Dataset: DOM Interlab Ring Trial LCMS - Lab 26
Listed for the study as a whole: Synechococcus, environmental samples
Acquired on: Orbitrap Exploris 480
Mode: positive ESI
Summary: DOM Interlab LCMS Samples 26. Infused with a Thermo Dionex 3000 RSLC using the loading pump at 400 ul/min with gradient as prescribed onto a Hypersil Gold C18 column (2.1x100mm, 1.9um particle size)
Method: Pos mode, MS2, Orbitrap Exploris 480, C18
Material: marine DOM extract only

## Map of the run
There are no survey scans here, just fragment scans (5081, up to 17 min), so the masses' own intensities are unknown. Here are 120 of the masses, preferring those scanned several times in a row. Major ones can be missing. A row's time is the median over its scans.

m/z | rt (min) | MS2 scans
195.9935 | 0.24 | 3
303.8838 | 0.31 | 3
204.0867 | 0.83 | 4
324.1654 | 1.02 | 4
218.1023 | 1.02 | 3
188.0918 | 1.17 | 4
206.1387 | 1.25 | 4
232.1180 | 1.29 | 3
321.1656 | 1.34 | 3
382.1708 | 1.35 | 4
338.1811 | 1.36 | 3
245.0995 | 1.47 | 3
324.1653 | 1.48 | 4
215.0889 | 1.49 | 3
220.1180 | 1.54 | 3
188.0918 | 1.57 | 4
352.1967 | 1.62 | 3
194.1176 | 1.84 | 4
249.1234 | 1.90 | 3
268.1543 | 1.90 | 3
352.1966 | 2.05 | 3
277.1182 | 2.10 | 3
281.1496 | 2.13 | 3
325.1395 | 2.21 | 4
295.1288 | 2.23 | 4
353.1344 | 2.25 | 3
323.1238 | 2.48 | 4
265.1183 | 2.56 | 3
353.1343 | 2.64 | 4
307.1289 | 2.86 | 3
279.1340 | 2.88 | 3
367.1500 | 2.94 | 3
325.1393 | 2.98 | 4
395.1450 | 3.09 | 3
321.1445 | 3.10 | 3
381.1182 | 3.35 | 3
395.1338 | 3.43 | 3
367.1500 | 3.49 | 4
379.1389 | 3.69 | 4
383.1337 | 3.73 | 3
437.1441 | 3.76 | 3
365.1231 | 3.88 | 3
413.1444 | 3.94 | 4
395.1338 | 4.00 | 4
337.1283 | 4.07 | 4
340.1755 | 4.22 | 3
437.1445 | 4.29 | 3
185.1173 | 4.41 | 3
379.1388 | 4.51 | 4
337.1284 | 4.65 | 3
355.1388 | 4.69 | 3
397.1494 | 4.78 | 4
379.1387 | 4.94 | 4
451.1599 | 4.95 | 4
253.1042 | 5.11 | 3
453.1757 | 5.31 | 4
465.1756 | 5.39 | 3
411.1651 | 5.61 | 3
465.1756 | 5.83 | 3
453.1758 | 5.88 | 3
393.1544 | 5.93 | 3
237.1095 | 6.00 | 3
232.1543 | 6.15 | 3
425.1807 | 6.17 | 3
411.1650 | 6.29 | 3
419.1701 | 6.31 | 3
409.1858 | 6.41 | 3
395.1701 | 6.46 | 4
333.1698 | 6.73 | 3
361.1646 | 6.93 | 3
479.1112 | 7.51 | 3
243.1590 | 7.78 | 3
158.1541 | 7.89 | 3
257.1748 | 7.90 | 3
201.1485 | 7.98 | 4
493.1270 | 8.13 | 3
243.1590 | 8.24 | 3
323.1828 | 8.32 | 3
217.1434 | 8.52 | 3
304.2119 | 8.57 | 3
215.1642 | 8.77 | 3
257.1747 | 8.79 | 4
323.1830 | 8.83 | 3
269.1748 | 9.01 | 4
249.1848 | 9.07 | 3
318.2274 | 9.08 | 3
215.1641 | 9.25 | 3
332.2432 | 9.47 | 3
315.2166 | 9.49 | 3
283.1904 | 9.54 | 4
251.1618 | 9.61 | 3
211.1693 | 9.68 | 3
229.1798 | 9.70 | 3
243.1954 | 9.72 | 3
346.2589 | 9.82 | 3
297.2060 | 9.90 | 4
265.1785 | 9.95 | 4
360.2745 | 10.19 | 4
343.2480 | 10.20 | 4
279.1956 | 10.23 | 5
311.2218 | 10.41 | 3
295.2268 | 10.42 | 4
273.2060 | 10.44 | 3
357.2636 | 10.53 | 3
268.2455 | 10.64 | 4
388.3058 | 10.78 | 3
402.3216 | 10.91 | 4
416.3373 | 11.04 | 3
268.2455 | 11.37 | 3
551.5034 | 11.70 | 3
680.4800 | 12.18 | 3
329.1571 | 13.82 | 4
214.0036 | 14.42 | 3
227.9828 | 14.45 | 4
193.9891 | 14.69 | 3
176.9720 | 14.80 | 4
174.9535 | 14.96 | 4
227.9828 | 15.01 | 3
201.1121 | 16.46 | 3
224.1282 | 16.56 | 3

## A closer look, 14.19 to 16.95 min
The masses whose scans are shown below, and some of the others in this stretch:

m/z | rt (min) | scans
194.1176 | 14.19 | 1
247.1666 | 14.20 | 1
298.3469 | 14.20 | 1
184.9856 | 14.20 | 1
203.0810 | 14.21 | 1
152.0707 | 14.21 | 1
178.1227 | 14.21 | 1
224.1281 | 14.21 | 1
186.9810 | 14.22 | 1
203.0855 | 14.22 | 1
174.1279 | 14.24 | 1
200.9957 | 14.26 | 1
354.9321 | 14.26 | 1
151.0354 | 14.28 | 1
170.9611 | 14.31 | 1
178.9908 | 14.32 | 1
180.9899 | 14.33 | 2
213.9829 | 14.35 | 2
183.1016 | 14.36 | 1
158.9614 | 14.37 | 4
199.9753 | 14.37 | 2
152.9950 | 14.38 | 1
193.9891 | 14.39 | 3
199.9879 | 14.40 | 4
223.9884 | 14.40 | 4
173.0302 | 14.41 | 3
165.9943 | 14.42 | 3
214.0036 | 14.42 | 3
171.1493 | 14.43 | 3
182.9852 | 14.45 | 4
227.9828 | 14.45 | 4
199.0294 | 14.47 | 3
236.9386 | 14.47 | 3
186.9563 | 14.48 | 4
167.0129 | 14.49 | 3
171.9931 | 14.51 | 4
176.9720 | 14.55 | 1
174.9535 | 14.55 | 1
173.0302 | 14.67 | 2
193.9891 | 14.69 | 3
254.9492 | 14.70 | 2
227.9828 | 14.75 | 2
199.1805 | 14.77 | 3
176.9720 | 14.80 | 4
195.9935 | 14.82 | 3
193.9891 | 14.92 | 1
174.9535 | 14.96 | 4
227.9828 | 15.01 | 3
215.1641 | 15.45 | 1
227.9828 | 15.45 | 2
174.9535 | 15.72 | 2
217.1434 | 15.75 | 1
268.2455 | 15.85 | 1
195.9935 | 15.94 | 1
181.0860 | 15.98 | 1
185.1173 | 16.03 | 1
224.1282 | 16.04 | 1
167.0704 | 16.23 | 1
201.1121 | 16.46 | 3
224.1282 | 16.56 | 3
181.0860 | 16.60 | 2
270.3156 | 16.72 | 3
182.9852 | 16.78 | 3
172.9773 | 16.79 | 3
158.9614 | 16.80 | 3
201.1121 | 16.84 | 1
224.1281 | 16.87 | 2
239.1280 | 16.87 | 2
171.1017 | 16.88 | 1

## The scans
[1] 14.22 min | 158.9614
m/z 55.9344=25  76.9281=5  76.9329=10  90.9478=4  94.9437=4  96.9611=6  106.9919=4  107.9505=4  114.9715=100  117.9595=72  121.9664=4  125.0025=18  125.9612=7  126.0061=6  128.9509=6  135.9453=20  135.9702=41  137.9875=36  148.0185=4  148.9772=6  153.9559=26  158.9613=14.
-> Likely salt cluster ion.

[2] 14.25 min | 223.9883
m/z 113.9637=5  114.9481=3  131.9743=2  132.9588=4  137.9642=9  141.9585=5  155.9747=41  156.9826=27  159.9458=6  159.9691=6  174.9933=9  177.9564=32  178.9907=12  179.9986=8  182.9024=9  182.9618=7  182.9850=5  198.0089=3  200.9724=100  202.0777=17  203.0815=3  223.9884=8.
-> Likely inorganic or metal-containing ion.

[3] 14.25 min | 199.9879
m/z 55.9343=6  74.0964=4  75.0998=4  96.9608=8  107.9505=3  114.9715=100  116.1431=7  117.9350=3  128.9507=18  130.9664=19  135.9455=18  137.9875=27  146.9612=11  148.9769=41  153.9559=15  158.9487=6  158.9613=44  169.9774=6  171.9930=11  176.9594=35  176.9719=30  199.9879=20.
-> Likely inorganic or metal-containing ion.

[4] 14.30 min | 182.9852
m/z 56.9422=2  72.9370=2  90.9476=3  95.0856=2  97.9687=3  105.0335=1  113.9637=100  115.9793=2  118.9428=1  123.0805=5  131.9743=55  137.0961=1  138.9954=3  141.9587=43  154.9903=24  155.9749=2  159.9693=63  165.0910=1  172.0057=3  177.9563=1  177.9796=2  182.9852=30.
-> Likely inorganic or metal-containing ion.

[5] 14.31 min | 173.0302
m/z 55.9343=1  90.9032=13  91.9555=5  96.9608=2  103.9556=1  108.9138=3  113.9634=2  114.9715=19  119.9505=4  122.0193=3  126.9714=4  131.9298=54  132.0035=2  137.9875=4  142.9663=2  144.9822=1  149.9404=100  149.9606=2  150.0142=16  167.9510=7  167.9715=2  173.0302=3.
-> Likely inorganic or metal-containing ion.

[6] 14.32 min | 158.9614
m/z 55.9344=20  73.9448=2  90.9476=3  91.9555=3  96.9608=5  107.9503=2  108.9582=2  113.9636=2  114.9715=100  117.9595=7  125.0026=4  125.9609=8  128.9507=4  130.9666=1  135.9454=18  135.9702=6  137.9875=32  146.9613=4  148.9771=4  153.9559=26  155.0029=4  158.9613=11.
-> Likely salt cluster ion.

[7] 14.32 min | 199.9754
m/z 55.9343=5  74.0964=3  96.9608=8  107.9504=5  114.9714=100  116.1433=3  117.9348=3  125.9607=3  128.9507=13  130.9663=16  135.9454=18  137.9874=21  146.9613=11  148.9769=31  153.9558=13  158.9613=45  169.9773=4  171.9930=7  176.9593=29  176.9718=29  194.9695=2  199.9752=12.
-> Likely inorganic or metal-containing ion.

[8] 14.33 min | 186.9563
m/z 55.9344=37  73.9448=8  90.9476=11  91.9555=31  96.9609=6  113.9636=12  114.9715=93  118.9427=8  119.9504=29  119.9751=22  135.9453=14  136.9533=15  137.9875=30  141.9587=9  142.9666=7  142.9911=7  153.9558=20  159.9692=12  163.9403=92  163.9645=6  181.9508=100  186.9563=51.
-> Likely inorganic or metal-containing ion.

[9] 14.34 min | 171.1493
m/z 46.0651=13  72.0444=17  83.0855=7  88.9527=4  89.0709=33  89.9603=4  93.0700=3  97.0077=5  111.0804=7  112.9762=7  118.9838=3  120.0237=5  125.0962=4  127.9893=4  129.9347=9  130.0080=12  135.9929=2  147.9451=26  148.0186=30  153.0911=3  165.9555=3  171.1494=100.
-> Best ion formula, uncertain: C9H19N2O+.

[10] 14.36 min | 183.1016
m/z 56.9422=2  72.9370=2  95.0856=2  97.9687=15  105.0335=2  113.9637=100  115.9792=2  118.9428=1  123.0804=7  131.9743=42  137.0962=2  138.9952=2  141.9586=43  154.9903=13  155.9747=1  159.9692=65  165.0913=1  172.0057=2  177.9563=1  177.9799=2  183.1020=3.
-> Likely inorganic or metal-containing ion. This scan alone may not settle the call.

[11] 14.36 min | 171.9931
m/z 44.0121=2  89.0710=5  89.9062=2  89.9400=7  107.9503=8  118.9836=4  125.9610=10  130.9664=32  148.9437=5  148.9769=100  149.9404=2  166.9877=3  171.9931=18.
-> Likely inorganic or metal-containing ion.

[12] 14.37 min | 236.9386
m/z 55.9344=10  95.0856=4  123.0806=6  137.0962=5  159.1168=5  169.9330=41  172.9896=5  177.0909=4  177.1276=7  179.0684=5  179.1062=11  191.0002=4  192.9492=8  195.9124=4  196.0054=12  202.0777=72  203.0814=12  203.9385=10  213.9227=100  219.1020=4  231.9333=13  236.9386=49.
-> Likely inorganic or metal-containing ion.

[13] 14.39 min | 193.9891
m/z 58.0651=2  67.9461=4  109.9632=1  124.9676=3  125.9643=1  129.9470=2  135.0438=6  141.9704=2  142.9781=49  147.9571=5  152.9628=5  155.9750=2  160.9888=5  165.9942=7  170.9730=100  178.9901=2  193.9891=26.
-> Likely inorganic or metal-containing ion.

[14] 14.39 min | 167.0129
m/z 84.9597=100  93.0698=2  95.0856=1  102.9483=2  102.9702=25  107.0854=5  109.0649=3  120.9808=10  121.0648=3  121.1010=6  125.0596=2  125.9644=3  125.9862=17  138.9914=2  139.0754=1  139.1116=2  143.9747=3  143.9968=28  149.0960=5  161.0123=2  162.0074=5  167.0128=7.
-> Likely inorganic or metal-containing ion.

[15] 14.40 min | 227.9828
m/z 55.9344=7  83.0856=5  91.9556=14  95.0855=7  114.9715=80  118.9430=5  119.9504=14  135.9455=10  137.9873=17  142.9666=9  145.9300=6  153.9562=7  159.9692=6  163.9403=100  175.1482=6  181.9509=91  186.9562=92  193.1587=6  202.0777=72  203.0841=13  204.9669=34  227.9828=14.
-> Likely inorganic or metal-containing ion.

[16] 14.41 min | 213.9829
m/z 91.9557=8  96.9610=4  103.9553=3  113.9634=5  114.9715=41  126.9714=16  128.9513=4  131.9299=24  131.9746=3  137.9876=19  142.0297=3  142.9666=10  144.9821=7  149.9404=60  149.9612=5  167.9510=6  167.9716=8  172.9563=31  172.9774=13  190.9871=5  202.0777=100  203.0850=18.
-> Likely inorganic or metal-containing ion.

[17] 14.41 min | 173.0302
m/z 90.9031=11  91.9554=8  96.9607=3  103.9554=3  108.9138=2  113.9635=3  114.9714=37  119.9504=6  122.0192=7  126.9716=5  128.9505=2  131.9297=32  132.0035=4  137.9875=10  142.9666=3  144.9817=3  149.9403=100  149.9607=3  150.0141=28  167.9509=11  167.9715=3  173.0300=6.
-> Likely inorganic or metal-containing ion.

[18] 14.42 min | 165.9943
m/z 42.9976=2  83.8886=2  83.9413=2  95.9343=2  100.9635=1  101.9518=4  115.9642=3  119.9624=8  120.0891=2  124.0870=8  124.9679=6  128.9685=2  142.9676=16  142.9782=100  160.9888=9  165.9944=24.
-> Likely inorganic or metal-containing ion.

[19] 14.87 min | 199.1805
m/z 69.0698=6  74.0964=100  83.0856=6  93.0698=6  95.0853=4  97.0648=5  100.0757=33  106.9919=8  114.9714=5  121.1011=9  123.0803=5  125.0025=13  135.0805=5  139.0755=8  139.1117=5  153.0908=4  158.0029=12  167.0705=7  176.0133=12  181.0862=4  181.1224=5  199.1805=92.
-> Likely formula C11H22N2O ([M+H]+, ion C11H23N2O+).
Assigned peaks: 199.1805 = C11H23N2O+ (precursor) | 139.1117 = C9H15O+ | 121.1011 = C9H13+ | 100.0757 = C5H10NO+ | 97.0648 = C6H9O+ | 93.0698 = C7H9+ | 83.0856 = C6H11+ | 74.0964 = C4H12N+ | 69.0698 = C5H9+
Possible structures for C11H22N2O [M+H]+ (probability): 3-cyclohexyl-1,1-diethylurea, CCN(CC)C(=O)NC1CCCCC1: 31% | none of these: 69%

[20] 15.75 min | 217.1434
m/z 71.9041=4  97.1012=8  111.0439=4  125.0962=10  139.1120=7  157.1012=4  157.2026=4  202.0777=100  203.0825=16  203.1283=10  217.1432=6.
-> The ion is C11H21O4+. Some main peaks are unassigned, so the spectrum may be mixed.

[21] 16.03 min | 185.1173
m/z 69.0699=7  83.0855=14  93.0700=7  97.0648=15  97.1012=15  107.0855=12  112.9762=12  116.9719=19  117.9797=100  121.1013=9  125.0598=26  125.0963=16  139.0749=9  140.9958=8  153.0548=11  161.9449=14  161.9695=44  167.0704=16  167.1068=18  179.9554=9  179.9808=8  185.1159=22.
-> Best ion formula, uncertain: C10H17O3+. Some main peaks are unassigned, so the spectrum may be mixed.

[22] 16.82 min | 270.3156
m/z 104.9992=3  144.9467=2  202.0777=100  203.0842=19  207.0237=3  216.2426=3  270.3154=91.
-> Best ion formula, uncertain: C18H40N+. Some main peaks are unassigned, so the spectrum may be mixed.

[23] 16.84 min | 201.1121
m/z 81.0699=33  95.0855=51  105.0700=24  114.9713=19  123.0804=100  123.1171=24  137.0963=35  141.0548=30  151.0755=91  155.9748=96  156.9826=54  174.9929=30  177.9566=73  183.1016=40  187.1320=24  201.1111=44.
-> Likely formula C10H16O4 ([M+H]+, ion C10H17O4+).
Assigned peaks: 201.1111 = C10H17O4+ (precursor) | 183.1016 = C10H15O3+ | 151.0755 = C9H11O2+ | 141.0548 = C7H9O3+ | 137.0963 = C9H13O+ | 123.1171 = C9H15+ | 105.0700 = C8H9+ | 95.0855 = C7H11+ | 81.0699 = C6H9+

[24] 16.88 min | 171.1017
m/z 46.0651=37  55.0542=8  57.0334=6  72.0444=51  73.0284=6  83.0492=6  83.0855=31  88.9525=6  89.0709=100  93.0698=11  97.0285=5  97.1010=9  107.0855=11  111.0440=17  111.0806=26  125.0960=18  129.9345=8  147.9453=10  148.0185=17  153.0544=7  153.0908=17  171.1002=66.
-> Likely formula C9H14O3 ([M+H]+, ion C9H15O3+).

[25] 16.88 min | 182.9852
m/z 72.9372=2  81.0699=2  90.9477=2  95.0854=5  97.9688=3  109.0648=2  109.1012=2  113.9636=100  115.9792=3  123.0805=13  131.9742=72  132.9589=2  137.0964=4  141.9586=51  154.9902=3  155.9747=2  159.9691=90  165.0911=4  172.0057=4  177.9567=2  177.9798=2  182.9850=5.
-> Likely inorganic or metal-containing ion.

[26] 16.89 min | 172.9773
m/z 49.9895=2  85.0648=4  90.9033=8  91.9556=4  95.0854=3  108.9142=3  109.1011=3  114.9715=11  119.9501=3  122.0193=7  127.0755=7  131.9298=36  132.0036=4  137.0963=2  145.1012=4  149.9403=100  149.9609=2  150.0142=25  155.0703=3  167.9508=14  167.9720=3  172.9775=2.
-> Likely inorganic or metal-containing ion.

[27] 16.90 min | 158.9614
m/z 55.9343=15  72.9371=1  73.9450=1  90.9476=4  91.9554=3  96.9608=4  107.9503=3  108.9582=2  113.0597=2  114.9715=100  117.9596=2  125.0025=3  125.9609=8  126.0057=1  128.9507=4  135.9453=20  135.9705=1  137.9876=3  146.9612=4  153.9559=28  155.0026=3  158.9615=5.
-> Likely salt cluster ion.

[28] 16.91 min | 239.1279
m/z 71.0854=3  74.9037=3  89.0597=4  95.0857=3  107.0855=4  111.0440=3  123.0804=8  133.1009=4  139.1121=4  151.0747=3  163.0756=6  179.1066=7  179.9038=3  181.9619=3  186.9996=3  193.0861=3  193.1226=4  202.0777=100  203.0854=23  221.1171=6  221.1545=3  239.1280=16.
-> Best ion formula, uncertain: C13H19O4+. This spectrum alone may not be enough to confirm it. Some main peaks are unassigned, so the spectrum may be mixed.

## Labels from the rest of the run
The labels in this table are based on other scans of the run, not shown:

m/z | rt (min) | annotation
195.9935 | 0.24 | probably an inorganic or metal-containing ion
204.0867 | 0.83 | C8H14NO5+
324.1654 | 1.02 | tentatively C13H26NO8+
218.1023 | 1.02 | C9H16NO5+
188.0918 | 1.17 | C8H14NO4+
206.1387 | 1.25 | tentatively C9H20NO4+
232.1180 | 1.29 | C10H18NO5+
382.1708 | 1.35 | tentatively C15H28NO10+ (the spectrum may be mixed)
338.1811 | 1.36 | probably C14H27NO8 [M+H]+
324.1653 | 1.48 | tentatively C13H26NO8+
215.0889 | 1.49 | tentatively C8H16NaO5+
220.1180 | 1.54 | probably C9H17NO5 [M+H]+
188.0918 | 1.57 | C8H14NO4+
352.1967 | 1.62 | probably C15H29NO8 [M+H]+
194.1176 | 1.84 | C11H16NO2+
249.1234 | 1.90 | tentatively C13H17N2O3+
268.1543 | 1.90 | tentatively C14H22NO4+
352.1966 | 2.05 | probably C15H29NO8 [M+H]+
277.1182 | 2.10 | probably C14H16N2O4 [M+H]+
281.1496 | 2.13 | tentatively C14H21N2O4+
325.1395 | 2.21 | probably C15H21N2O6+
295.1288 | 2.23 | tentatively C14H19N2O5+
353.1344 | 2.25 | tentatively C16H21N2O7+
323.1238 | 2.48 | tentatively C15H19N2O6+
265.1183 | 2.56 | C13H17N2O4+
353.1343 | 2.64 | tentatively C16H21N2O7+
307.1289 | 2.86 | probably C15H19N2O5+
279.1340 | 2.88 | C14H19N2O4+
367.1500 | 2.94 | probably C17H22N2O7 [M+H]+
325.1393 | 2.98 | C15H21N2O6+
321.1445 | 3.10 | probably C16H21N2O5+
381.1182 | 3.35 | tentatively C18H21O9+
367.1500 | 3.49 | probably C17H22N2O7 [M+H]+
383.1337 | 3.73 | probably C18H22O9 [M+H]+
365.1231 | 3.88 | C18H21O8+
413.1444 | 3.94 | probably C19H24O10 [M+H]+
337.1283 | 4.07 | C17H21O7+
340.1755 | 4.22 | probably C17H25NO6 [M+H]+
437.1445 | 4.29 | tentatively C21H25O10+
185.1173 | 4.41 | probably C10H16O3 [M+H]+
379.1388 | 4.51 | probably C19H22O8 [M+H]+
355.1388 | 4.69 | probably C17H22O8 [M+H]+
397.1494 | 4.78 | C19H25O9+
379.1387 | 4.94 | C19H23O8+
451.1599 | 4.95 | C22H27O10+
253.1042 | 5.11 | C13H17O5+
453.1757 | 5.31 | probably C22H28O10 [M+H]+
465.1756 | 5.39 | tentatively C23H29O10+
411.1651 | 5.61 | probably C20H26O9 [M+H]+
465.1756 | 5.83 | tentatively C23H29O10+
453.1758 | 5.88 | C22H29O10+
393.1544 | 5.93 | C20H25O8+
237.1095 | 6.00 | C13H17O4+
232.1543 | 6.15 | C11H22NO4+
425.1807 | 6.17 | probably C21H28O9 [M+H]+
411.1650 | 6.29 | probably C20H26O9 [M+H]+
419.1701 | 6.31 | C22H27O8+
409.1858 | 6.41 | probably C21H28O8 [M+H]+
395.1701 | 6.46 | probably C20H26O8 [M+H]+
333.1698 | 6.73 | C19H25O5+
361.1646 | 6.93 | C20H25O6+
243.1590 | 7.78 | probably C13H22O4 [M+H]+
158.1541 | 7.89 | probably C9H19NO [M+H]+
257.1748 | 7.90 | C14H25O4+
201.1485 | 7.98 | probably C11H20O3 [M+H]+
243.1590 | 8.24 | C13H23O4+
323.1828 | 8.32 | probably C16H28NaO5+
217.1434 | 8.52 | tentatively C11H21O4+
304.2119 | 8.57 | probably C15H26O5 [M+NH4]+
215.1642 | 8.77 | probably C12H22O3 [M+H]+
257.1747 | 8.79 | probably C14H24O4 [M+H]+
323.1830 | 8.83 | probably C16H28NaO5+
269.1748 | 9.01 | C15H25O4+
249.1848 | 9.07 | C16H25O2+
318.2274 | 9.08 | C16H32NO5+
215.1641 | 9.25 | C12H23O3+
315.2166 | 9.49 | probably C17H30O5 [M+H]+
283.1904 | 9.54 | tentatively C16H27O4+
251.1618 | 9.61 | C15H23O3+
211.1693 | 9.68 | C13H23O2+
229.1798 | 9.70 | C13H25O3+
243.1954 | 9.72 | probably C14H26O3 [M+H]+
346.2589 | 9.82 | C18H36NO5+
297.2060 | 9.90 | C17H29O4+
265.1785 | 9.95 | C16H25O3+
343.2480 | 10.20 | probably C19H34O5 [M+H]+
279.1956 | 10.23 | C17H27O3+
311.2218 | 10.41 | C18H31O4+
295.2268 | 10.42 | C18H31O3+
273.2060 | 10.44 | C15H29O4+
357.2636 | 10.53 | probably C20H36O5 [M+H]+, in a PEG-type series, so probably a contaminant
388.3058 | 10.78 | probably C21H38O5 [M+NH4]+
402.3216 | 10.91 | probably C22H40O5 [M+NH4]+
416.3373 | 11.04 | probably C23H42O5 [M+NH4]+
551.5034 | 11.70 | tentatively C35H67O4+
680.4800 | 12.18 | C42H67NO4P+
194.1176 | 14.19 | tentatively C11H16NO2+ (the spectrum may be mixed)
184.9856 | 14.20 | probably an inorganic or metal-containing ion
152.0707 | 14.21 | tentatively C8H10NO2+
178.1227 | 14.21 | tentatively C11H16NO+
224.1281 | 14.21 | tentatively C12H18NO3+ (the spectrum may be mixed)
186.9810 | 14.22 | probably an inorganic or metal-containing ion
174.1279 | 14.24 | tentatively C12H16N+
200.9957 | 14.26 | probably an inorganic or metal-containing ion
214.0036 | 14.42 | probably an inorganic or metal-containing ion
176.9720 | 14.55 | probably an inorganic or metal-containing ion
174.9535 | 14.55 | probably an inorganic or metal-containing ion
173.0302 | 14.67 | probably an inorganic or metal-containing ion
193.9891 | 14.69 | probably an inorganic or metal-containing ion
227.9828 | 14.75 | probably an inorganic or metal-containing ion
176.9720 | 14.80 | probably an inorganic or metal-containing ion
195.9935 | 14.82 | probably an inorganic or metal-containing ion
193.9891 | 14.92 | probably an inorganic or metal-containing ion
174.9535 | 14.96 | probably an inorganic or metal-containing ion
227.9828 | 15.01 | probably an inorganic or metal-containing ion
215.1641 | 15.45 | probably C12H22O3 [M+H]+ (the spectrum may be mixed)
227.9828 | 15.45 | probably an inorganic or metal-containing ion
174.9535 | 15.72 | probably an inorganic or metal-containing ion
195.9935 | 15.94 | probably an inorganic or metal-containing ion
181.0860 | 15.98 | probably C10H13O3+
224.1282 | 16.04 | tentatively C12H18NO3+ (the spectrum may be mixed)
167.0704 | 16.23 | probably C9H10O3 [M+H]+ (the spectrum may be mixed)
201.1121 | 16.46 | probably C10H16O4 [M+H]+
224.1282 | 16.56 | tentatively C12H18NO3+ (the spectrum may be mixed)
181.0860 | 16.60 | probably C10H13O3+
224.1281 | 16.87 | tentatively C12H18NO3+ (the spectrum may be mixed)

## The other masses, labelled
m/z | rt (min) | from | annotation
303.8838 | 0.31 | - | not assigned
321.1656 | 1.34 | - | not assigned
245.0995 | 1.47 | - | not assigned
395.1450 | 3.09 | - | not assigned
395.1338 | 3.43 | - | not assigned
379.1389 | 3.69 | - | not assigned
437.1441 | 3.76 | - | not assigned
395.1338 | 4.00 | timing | probably [M+H-H2O]+ of the molecule that gives 413.1444 (C19H24O10)
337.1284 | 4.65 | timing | probably [M+H-H2O]+ of the molecule that gives 355.1388 (C17H22O8)
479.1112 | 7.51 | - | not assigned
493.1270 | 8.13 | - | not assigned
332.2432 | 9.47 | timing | probably [M+NH4]+ of the molecule that gives 315.2166 (C17H30O5)
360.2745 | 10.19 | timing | probably [M+NH4]+ of the molecule that gives 343.2480 (C19H34O5)
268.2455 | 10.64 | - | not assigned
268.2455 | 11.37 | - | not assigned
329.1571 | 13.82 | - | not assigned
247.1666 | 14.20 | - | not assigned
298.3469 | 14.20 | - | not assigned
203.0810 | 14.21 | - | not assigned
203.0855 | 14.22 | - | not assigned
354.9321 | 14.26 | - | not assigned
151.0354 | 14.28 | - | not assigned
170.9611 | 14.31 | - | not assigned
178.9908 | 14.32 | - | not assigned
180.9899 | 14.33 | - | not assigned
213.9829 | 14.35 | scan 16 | probably an inorganic or metal-containing ion
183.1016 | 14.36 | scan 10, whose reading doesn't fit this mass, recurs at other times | not assigned (perhaps background, or a peak's tail)
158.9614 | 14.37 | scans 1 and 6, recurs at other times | probably a salt cluster ion (perhaps background, or a peak's tail)
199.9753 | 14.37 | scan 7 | probably an inorganic or metal-containing ion
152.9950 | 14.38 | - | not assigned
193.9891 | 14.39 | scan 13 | probably an inorganic or metal-containing ion
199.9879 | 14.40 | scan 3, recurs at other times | probably an inorganic or metal-containing ion (perhaps background, or a peak's tail)
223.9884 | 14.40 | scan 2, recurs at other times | probably an inorganic or metal-containing ion (perhaps background, or a peak's tail)
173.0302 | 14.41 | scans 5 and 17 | probably an inorganic or metal-containing ion
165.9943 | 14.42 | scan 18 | probably an inorganic or metal-containing ion
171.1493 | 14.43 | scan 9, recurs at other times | tentatively C9H19N2O+ (perhaps background, or a peak's tail)
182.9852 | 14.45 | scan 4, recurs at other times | probably an inorganic or metal-containing ion (perhaps background, or a peak's tail)
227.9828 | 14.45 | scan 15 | probably an inorganic or metal-containing ion
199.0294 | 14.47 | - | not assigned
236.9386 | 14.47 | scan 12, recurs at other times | probably an inorganic or metal-containing ion (perhaps background, or a peak's tail)
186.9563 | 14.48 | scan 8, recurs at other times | probably an inorganic or metal-containing ion (perhaps background, or a peak's tail)
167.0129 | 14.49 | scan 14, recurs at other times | probably an inorganic or metal-containing ion (perhaps background, or a peak's tail)
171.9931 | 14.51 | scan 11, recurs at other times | probably an inorganic or metal-containing ion (perhaps background, or a peak's tail)
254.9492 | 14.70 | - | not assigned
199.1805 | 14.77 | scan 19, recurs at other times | probably C11H22N2O [M+H]+ (perhaps background, or a peak's tail)
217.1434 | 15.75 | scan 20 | probably C11H21O4+ (the spectrum may be mixed)
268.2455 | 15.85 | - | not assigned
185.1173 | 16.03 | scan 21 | tentatively C10H17O3+ (the spectrum may be mixed)
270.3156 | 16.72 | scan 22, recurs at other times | tentatively C18H40N+ (the spectrum may be mixed) (perhaps background, or a peak's tail)
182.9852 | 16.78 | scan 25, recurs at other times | probably an inorganic or metal-containing ion (perhaps background, or a peak's tail)
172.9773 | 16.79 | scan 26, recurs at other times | probably an inorganic or metal-containing ion (perhaps background, or a peak's tail)
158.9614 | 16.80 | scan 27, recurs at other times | probably a salt cluster ion (perhaps background, or a peak's tail)
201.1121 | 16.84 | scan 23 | probably C10H16O4 [M+H]+
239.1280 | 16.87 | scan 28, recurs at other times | tentatively C13H19O4+ (the spectrum may be mixed) (perhaps background, or a peak's tail)
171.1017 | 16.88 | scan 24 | probably C9H14O3 [M+H]+

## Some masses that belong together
- At 3.94 min, 2 masses probably come from one molecule, C19H24O10: 413.1444 [M+H]+ and 395.1338 [M+H-H2O]+.
- At 4.69 min, 2 masses probably come from one molecule, C17H22O8: 355.1388 [M+H]+ and 337.1284 [M+H-H2O]+.
- At 9.49 min, 2 masses probably come from one molecule, C17H30O5: 315.2166 [M+H]+ and 332.2432 [M+NH4]+.
- At 10.20 min, 2 masses probably come from one molecule, C19H34O5: 343.2480 [M+H]+ and 360.2745 [M+NH4]+.